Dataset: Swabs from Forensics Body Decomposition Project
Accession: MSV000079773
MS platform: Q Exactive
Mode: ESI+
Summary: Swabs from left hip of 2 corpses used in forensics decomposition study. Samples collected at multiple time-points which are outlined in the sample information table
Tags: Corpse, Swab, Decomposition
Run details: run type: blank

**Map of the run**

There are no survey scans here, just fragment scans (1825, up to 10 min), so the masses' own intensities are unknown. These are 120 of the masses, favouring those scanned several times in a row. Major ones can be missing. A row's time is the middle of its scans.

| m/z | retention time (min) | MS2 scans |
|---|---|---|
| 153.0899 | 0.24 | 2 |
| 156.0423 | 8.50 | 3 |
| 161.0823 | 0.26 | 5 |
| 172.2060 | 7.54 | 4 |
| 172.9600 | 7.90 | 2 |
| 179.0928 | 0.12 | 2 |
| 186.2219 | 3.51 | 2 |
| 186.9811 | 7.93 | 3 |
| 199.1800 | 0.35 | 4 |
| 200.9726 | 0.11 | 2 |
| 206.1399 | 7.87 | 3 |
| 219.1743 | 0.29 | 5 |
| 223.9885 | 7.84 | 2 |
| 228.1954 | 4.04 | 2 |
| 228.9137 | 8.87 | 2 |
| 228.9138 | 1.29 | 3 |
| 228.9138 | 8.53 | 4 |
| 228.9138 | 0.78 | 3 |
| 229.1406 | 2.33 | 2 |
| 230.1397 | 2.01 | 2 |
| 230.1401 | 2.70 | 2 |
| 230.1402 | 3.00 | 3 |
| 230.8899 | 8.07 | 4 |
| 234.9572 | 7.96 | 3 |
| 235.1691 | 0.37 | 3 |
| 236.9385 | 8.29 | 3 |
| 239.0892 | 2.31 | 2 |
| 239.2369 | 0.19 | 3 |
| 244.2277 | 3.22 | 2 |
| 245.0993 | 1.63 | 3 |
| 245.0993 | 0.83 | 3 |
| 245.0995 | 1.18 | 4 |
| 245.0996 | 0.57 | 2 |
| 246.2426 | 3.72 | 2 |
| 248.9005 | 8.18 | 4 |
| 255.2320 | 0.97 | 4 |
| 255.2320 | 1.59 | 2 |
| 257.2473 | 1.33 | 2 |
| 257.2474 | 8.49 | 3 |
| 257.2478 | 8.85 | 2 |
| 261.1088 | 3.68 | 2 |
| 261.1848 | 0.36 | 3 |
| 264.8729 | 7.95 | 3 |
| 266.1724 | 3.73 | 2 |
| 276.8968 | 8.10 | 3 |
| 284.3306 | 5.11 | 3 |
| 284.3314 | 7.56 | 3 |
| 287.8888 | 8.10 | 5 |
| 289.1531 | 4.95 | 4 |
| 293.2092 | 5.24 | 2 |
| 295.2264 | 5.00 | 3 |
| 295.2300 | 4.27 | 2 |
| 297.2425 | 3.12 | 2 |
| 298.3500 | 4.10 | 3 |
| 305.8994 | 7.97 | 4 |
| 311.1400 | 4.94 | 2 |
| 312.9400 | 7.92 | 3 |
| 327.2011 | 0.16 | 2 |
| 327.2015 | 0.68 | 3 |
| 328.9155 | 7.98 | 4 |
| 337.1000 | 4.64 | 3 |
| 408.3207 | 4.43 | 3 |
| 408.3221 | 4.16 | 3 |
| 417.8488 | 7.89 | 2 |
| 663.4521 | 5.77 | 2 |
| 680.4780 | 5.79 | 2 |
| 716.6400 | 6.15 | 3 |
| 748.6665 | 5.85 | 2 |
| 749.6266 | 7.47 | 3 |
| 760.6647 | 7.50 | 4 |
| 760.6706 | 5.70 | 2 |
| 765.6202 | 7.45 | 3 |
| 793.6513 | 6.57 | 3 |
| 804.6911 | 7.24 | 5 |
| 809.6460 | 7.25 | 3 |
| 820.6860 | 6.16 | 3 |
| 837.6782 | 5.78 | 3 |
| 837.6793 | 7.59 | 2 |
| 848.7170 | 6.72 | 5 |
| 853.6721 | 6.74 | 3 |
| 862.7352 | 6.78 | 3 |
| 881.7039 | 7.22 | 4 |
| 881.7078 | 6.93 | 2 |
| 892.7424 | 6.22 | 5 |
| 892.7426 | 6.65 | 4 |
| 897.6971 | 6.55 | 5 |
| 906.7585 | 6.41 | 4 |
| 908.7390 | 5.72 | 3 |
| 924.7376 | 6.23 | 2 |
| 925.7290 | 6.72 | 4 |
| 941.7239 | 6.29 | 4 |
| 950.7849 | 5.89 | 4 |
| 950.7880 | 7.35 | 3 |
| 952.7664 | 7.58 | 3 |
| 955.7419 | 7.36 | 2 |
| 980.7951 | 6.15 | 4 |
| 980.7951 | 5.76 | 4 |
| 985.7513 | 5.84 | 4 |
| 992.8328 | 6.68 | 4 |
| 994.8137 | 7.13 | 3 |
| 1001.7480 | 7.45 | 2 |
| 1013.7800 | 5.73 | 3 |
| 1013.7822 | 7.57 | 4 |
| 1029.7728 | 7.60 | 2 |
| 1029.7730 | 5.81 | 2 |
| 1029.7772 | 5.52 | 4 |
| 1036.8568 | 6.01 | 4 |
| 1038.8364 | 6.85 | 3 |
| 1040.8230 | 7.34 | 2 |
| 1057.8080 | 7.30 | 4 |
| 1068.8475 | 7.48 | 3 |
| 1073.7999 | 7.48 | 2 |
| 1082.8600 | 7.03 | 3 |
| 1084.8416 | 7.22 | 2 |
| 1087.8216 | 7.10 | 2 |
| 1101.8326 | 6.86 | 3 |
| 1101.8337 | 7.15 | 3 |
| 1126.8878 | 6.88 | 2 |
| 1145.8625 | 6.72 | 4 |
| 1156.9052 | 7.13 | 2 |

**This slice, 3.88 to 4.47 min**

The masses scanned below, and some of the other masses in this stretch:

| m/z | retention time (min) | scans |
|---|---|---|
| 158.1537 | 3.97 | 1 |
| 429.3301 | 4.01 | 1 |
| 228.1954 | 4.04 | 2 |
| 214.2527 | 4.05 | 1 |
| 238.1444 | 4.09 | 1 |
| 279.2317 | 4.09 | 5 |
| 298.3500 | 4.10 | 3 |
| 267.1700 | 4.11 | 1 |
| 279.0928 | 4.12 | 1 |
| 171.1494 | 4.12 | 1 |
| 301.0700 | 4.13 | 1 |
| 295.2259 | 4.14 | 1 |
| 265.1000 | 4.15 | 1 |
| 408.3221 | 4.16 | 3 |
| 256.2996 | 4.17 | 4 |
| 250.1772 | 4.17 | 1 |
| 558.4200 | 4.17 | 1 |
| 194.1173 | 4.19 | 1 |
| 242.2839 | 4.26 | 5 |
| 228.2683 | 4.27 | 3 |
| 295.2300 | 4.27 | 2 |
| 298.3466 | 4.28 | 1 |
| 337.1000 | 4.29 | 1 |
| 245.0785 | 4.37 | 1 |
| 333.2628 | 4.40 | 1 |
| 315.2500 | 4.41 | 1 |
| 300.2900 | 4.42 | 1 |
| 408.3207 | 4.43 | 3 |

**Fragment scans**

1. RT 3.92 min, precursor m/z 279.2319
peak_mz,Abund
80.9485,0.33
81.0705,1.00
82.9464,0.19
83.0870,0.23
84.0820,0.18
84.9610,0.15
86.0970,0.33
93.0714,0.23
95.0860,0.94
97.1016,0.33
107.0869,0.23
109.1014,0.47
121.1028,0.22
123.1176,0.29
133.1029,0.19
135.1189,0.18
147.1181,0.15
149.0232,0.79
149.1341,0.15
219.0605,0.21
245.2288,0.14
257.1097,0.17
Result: Fragments with one fitting formula: 149.1341 C11H17+, 147.1181 C11H15+, 123.1176 C9H15+, 121.1028 C9H13+, 109.1014 C8H13+, 107.0869 C8H11+, 97.1016 C7H13+, 95.0860 C7H11+, 93.0714 C7H9+, 86.0970 C5H12N+, 83.0870 C6H11+, 81.0705 C6H9+. Often a marker: 86.0970 (leucine or isoleucine immonium); isomers are possible. Formula: undetermined. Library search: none.

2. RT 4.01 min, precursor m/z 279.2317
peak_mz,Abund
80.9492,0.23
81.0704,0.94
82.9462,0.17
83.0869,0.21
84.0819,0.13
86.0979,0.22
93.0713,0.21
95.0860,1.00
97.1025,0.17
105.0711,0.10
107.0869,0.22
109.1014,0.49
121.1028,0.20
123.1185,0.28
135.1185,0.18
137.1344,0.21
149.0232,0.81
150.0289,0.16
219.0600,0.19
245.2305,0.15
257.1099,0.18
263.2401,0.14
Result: Fragments with one fitting formula: 123.1185 C9H15+, 121.1028 C9H13+, 109.1014 C8H13+, 107.0869 C8H11+, 105.0711 C8H9+, 97.1025 C7H13+, 95.0860 C7H11+, 93.0713 C7H9+, 86.0979 C5H12N+, 83.0869 C6H11+, 81.0704 C6H9+. Often a marker: 86.0979 (leucine or isoleucine immonium); isomers are possible. Formula: undetermined. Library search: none.

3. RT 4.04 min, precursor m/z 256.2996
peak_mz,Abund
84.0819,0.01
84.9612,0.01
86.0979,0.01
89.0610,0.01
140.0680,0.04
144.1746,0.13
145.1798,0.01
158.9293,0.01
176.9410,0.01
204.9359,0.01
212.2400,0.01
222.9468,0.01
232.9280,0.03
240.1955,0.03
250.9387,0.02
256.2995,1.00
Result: The ion is C17H38N+. This scan alone may not settle the call.

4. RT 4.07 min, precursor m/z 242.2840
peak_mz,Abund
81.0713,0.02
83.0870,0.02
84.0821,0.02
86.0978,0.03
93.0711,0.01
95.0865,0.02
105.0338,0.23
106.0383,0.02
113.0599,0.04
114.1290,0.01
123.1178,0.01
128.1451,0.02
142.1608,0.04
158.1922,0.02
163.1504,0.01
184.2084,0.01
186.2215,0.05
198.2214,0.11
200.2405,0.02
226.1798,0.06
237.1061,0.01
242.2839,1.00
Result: The ion is C16H36N+.

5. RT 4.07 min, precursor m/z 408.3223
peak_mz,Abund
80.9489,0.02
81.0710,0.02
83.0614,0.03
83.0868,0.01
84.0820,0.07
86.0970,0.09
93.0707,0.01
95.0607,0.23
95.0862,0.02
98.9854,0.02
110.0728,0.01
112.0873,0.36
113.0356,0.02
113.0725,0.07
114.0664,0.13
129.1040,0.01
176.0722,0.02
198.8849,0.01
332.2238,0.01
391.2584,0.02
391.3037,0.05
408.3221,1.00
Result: Likely formula C23H41N3O3 ([M+H]+, ion C23H42N3O3+).
Structure candidates for C23H41N3O3 [M+H]+, most likely first: CCCCCCCCCCCCCCCCC(=O)NC(Cc1ncc[nH]1)C(=O)O: 0.07; 2-(heptadecanoylamino)-3-(1H-imidazol-5-yl)propanoic acid, CCCCCCCCCCCCCCCCC(=O)NC(Cc1cnc[nH]1)C(=O)O (in silico): 0.03; none of these: 0.90
Peaks: 81.0710 C6H9+; 83.0614 C4H7N2+; 84.0820 C5H10N+; 86.0970 C5H12N+; 95.0607 C5H7N2+; 95.0862 C7H11+; 112.0873 C5H10N3+; 113.0356 C4H5N2O2+; 113.0725 C5H9N2O+; 114.0664 C4H8N3O+; 176.0722 C10H10NO2+; 408.3221 C23H42N3O3+ precursor

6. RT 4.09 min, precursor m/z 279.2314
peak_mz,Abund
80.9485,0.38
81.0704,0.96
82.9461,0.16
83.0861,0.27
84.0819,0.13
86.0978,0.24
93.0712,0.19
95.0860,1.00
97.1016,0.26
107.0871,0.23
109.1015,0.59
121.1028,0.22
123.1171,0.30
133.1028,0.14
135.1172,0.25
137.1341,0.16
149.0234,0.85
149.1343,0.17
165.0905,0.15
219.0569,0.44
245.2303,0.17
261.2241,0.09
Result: Fragments with one fitting formula: 137.1341 C10H17+, 135.1172 C10H15+, 133.1028 C10H13+, 123.1171 C9H15+, 121.1028 C9H13+, 109.1015 C8H13+, 107.0871 C8H11+, 97.1016 C7H13+, 95.0860 C7H11+, 93.0712 C7H9+, 86.0978 C5H12N+, 83.0861 C6H11+, 81.0704 C6H9+. Often a marker: 86.0978 (leucine or isoleucine immonium); isomers are possible. Formula: undetermined. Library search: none.

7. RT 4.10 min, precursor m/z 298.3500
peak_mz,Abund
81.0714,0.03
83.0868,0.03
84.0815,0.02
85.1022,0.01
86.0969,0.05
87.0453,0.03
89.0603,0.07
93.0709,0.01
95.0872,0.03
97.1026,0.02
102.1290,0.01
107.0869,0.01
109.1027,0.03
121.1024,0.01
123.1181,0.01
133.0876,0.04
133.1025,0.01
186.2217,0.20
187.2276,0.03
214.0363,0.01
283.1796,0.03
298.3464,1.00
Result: Fragments with one fitting formula: 102.1290 C6H16N+, 97.1026 C7H13+, 89.0603 C4H9O2+, 87.0453 C4H7O2+, 86.0969 C5H12N+, 84.0815 C5H10N+, 83.0868 C6H11+, 81.0714 C6H9+. Often a marker: 89.0603 (polyethylene glycol unit), 86.0969 (leucine or isoleucine immonium); isomers are possible. Formula: undetermined. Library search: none.

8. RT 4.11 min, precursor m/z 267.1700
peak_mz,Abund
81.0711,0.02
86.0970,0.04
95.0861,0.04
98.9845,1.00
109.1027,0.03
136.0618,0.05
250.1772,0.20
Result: [M+H]+ of C12H27O4P, probably Tributyl phosphate, CCCCOP(=O)(OCCCC)OCCCC.
Structure candidates for C12H27O4P [M+H]+, most likely first: Tributyl phosphate, CCCCOP(=O)(OCCCC)OCCCC: 0.88; none of these: 0.12
Peaks: 95.0861 C7H11+; 98.9845 H4O4P+

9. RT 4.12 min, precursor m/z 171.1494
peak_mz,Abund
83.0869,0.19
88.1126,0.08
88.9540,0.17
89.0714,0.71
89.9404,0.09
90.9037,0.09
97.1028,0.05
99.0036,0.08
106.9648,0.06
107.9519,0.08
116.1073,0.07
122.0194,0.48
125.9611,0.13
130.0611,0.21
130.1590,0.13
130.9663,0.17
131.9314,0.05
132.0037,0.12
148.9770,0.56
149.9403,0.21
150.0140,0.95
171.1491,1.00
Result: Tentative composition C9H19N2O+. This spectrum alone may not be enough to confirm it. Much of the strong signal is not assigned to this ion.

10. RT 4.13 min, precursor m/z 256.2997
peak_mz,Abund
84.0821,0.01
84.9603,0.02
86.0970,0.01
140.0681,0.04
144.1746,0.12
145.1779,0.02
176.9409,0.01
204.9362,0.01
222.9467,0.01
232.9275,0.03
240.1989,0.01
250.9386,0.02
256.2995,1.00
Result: The ion is C17H38N+. This scan alone may not settle the call.
Peaks: 86.0970 C5H12N+; 144.1746 C9H22N+; 256.2995 C17H38N+ precursor

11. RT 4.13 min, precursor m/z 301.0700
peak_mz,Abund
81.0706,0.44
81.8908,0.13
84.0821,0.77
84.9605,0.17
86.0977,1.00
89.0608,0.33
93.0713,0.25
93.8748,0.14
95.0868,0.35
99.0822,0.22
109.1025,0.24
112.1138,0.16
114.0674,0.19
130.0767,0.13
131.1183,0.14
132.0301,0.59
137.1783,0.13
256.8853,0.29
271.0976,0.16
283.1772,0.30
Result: Fragments with one fitting formula: 95.0868 C7H11+, 93.0713 C7H9+, 89.0608 C4H9O2+, 86.0977 C5H12N+, 84.0821 C5H10N+, 81.0706 C6H9+. Often a marker: 89.0608 (polyethylene glycol unit), 86.0977 (leucine or isoleucine immonium), 84.0821 (lysine or pipecolate immonium); isomers are possible. Formula: undetermined. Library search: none.

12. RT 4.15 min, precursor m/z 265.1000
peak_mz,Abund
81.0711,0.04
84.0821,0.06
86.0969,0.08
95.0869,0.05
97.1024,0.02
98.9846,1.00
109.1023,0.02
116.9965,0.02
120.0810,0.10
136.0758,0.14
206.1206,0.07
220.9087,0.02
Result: Fragments with one fitting formula: 120.0810 C8H10N+, 95.0869 C7H11+, 86.0969 C5H12N+, 84.0821 C5H10N+. Formula: undetermined. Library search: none.

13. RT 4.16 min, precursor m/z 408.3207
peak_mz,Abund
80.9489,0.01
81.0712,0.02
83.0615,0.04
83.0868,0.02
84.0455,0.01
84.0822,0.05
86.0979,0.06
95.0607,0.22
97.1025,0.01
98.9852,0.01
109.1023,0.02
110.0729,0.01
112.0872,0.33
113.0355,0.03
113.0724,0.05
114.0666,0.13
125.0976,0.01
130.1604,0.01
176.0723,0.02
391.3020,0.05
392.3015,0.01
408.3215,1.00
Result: Likely formula C23H41N3O3 ([M+H]+, ion C23H42N3O3+).
Structure candidates for C23H41N3O3 [M+H]+, most likely first: CCCCCCCCCCCCCCCCC(=O)NC(Cc1ncc[nH]1)C(=O)O: 0.17; 2-(heptadecanoylamino)-3-(1H-imidazol-5-yl)propanoic acid, CCCCCCCCCCCCCCCCC(=O)NC(Cc1cnc[nH]1)C(=O)O (in silico): 0.06; none of these: 0.77
Peaks: 81.0712 C6H9+; 83.0615 C4H7N2+; 83.0868 C6H11+; 84.0822 C5H10N+; 86.0979 C5H12N+; 95.0607 C5H7N2+; 109.1023 C8H13+; 112.0872 C5H10N3+; 113.0355 C4H5N2O2+; 113.0724 C5H9N2O+; 114.0666 C4H8N3O+; 176.0723 C10H10NO2+; 408.3215 C23H42N3O3+ precursor

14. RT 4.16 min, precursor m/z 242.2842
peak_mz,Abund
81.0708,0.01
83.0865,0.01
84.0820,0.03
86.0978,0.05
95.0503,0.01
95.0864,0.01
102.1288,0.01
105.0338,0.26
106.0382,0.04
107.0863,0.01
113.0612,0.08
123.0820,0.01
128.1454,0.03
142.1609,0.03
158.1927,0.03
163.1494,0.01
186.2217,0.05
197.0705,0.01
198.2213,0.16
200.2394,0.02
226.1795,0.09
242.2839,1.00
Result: The ion is C16H36N+. This scan alone may not settle the call.

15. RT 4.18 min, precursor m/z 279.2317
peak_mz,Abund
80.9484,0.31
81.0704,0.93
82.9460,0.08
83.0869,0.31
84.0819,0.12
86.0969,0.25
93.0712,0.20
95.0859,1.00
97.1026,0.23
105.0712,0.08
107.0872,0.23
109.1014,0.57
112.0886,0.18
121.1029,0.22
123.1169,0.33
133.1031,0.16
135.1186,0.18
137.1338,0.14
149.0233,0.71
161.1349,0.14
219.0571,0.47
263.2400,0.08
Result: Fragments with one fitting formula: 137.1338 C10H17+, 123.1169 C9H15+, 109.1014 C8H13+, 107.0872 C8H11+, 105.0712 C8H9+, 97.1026 C7H13+, 95.0859 C7H11+, 93.0712 C7H9+, 86.0969 C5H12N+, 83.0869 C6H11+, 81.0704 C6H9+. Often a marker: 86.0969 (leucine or isoleucine immonium); isomers are possible. Formula: undetermined. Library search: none.

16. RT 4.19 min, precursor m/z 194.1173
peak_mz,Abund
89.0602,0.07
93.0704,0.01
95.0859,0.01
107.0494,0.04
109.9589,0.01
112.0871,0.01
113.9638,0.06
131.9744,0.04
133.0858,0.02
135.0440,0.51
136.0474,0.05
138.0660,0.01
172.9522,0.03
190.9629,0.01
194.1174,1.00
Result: The ion is C11H16NO2+.
Peaks: 107.0494 C7H7O+ (loss of C4H9NO); 135.0440 C8H7O2+ (loss of C3H9N); 194.1174 C11H16NO2+ precursor

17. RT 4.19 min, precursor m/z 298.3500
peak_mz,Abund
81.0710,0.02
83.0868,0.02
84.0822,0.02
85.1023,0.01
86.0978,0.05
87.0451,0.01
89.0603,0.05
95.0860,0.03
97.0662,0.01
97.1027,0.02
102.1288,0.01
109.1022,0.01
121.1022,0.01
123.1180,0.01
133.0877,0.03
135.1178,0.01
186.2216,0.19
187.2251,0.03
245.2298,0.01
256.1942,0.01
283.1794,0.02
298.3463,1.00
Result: Fragments with one fitting formula: 102.1288 C6H16N+, 97.1027 C7H13+, 95.0860 C7H11+, 89.0603 C4H9O2+, 87.0451 C4H7O2+, 86.0978 C5H12N+, 84.0822 C5H10N+, 83.0868 C6H11+, 81.0710 C6H9+. Often a marker: 89.0603 (polyethylene glycol unit), 86.0978 (leucine or isoleucine immonium); isomers are possible. Formula: undetermined. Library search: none.

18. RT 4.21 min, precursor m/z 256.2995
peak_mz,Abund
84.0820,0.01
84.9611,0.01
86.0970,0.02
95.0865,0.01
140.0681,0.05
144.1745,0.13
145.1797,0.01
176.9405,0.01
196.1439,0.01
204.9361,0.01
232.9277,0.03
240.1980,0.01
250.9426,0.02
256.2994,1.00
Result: The ion is C17H38N+. This scan alone may not settle the call.

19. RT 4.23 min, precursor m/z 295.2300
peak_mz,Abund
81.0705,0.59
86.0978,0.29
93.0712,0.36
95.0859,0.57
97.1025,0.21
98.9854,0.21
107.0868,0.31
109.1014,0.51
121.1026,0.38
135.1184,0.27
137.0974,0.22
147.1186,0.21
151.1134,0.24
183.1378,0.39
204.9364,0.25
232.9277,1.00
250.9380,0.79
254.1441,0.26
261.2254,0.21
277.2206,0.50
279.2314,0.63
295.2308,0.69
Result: Mass differences fit H2O to 277.2206. Fragments with one fitting formula: 151.1134 C10H15O+, 137.0974 C9H13O+, 135.1184 C10H15+, 121.1026 C9H13+, 107.0868 C8H11+, 97.1025 C7H13+, 95.0859 C7H11+, 93.0712 C7H9+, 86.0978 C5H12N+, 81.0705 C6H9+. Often a marker: 86.0978 (leucine or isoleucine immonium); isomers are possible. Formula: undetermined. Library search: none.

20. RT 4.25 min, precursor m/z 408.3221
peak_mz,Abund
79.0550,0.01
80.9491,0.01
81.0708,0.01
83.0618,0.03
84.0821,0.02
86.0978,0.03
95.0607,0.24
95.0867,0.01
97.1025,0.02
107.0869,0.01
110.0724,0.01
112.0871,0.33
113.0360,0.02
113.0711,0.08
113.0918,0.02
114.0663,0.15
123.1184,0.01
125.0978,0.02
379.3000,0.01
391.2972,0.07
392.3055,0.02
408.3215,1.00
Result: Likely formula C23H41N3O3 ([M+H]+, ion C23H42N3O3+).
Structure candidates for C23H41N3O3 [M+H]+, most likely first: CCCCCCCCCCCCCCCCC(=O)NC(Cc1ncc[nH]1)C(=O)O: 0.17; 2-(heptadecanoylamino)-3-(1H-imidazol-5-yl)propanoic acid, CCCCCCCCCCCCCCCCC(=O)NC(Cc1cnc[nH]1)C(=O)O (in silico): 0.06; none of these: 0.77
Peaks: 83.0618 C4H7N2+; 84.0821 C5H10N+; 86.0978 C5H12N+; 95.0607 C5H7N2+; 97.1025 C7H13+; 112.0871 C5H10N3+; 113.0360 C4H5N2O2+; 113.0711 C5H9N2O+; 114.0663 C4H8N3O+; 391.2972 C23H39N2O3+ (loss of NH3); 408.3215 C23H42N3O3+ precursor

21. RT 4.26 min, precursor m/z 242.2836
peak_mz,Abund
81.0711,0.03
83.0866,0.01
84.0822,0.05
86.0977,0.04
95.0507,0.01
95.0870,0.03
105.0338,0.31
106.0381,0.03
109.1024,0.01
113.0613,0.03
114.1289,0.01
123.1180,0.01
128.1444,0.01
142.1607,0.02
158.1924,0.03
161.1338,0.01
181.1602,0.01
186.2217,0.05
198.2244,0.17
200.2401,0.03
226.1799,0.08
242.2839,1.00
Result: The ion is C16H36N+. This scan alone may not settle the call.

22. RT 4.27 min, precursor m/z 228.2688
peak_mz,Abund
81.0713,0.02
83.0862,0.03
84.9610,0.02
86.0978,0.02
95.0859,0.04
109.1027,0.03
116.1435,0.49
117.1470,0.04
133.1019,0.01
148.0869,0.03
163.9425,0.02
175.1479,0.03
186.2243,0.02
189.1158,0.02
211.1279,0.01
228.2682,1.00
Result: The ion is C15H34N+.
Peaks: 83.0862 C6H11+; 116.1435 C7H18N+; 228.2682 C15H34N+ precursor

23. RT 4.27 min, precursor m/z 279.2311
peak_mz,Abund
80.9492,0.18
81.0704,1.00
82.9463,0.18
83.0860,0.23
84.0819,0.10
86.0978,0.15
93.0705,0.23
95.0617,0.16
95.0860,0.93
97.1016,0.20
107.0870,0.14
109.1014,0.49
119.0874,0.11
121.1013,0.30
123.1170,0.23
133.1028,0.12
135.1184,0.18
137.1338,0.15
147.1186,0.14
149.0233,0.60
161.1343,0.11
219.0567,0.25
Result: Fragments with one fitting formula: 137.1338 C10H17+, 135.1184 C10H15+, 123.1170 C9H15+, 121.1013 C9H13+, 109.1014 C8H13+, 107.0870 C8H11+, 97.1016 C7H13+, 95.0860 C7H11+, 93.0705 C7H9+, 86.0978 C5H12N+, 83.0860 C6H11+, 81.0704 C6H9+. Formula: undetermined. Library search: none.

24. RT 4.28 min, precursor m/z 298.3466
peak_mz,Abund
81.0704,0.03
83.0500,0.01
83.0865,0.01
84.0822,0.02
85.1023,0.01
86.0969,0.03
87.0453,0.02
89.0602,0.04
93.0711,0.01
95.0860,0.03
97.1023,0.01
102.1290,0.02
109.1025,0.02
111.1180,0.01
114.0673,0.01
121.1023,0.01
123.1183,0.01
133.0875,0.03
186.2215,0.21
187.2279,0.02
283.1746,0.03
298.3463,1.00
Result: Tentative composition C20H44N+.
Peaks: 83.0865 C6H11+; 86.0969 C5H12N+; 102.1290 C6H16N+; 186.2215 C12H28N+; 298.3463 C20H44N+ precursor

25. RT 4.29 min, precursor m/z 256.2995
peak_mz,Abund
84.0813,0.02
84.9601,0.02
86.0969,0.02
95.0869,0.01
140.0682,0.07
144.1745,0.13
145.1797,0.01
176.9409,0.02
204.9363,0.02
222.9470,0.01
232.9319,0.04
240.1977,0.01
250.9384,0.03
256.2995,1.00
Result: The ion is C17H38N+. This scan alone may not settle the call.

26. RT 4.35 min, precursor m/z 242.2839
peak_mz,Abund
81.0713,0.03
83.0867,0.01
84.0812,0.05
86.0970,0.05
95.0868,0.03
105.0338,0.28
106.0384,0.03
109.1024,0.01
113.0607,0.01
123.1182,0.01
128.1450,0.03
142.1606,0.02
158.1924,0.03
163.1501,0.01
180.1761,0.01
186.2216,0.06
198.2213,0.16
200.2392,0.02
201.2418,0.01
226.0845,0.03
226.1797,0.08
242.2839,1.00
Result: The ion is C16H36N+. This scan alone may not settle the call.

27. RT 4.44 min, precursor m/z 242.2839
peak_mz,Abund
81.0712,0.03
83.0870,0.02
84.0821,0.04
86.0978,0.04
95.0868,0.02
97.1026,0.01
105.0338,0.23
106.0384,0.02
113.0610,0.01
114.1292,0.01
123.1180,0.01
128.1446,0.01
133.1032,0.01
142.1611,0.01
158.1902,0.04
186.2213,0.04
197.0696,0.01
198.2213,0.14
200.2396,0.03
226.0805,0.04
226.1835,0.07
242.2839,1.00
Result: The ion is C16H36N+. This scan alone may not settle the call.

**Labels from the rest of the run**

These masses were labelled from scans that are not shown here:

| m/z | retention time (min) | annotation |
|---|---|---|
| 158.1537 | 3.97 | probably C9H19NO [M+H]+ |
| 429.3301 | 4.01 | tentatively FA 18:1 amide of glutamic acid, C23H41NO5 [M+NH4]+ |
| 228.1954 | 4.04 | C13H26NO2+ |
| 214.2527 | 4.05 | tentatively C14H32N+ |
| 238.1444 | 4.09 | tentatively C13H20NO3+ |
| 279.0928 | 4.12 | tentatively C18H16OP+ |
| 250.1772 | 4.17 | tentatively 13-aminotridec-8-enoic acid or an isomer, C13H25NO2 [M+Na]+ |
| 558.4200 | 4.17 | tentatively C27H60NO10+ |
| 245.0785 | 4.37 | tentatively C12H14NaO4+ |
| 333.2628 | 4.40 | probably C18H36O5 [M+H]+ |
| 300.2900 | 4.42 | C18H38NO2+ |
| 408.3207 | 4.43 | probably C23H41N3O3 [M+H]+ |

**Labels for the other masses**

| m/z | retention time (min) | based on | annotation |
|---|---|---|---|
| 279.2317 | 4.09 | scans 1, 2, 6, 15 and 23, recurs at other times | unassigned (perhaps background, or a peak's tail) |
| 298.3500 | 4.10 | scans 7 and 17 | unassigned |
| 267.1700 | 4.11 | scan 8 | likely Tributyl phosphate, C12H27O4P [M+H]+, usually a lab contaminant |
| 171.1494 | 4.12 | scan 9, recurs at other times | tentatively C9H19N2O+ (the spectrum may be mixed) (perhaps background, or a peak's tail) |
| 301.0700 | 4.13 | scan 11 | unassigned |
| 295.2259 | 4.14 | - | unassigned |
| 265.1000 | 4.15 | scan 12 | unassigned |
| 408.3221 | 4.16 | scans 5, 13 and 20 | probably C23H41N3O3 [M+H]+ |
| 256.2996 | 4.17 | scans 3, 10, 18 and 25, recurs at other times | probably C17H38N+ (perhaps background, or a peak's tail) |
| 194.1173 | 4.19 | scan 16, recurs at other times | C11H16NO2+ (perhaps background, or a peak's tail) |
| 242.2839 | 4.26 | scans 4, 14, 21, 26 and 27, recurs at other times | probably C16H36N+ (perhaps background, or a peak's tail) |
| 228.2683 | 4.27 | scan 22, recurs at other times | C15H34N+ (perhaps background, or a peak's tail) |
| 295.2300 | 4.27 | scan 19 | unassigned |
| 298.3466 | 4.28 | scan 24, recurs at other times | tentatively C20H44N+ (perhaps background, or a peak's tail) |
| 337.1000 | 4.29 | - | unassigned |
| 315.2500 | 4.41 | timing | probably [M+H-H2O]+ of the molecule that gives 333.2628 (C18H36O5) |

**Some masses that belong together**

- At 4.40 min, 2 masses probably come from one molecule, C18H36O5: 333.2628 [M+H]+ and 315.2500 [M+H-H2O]+.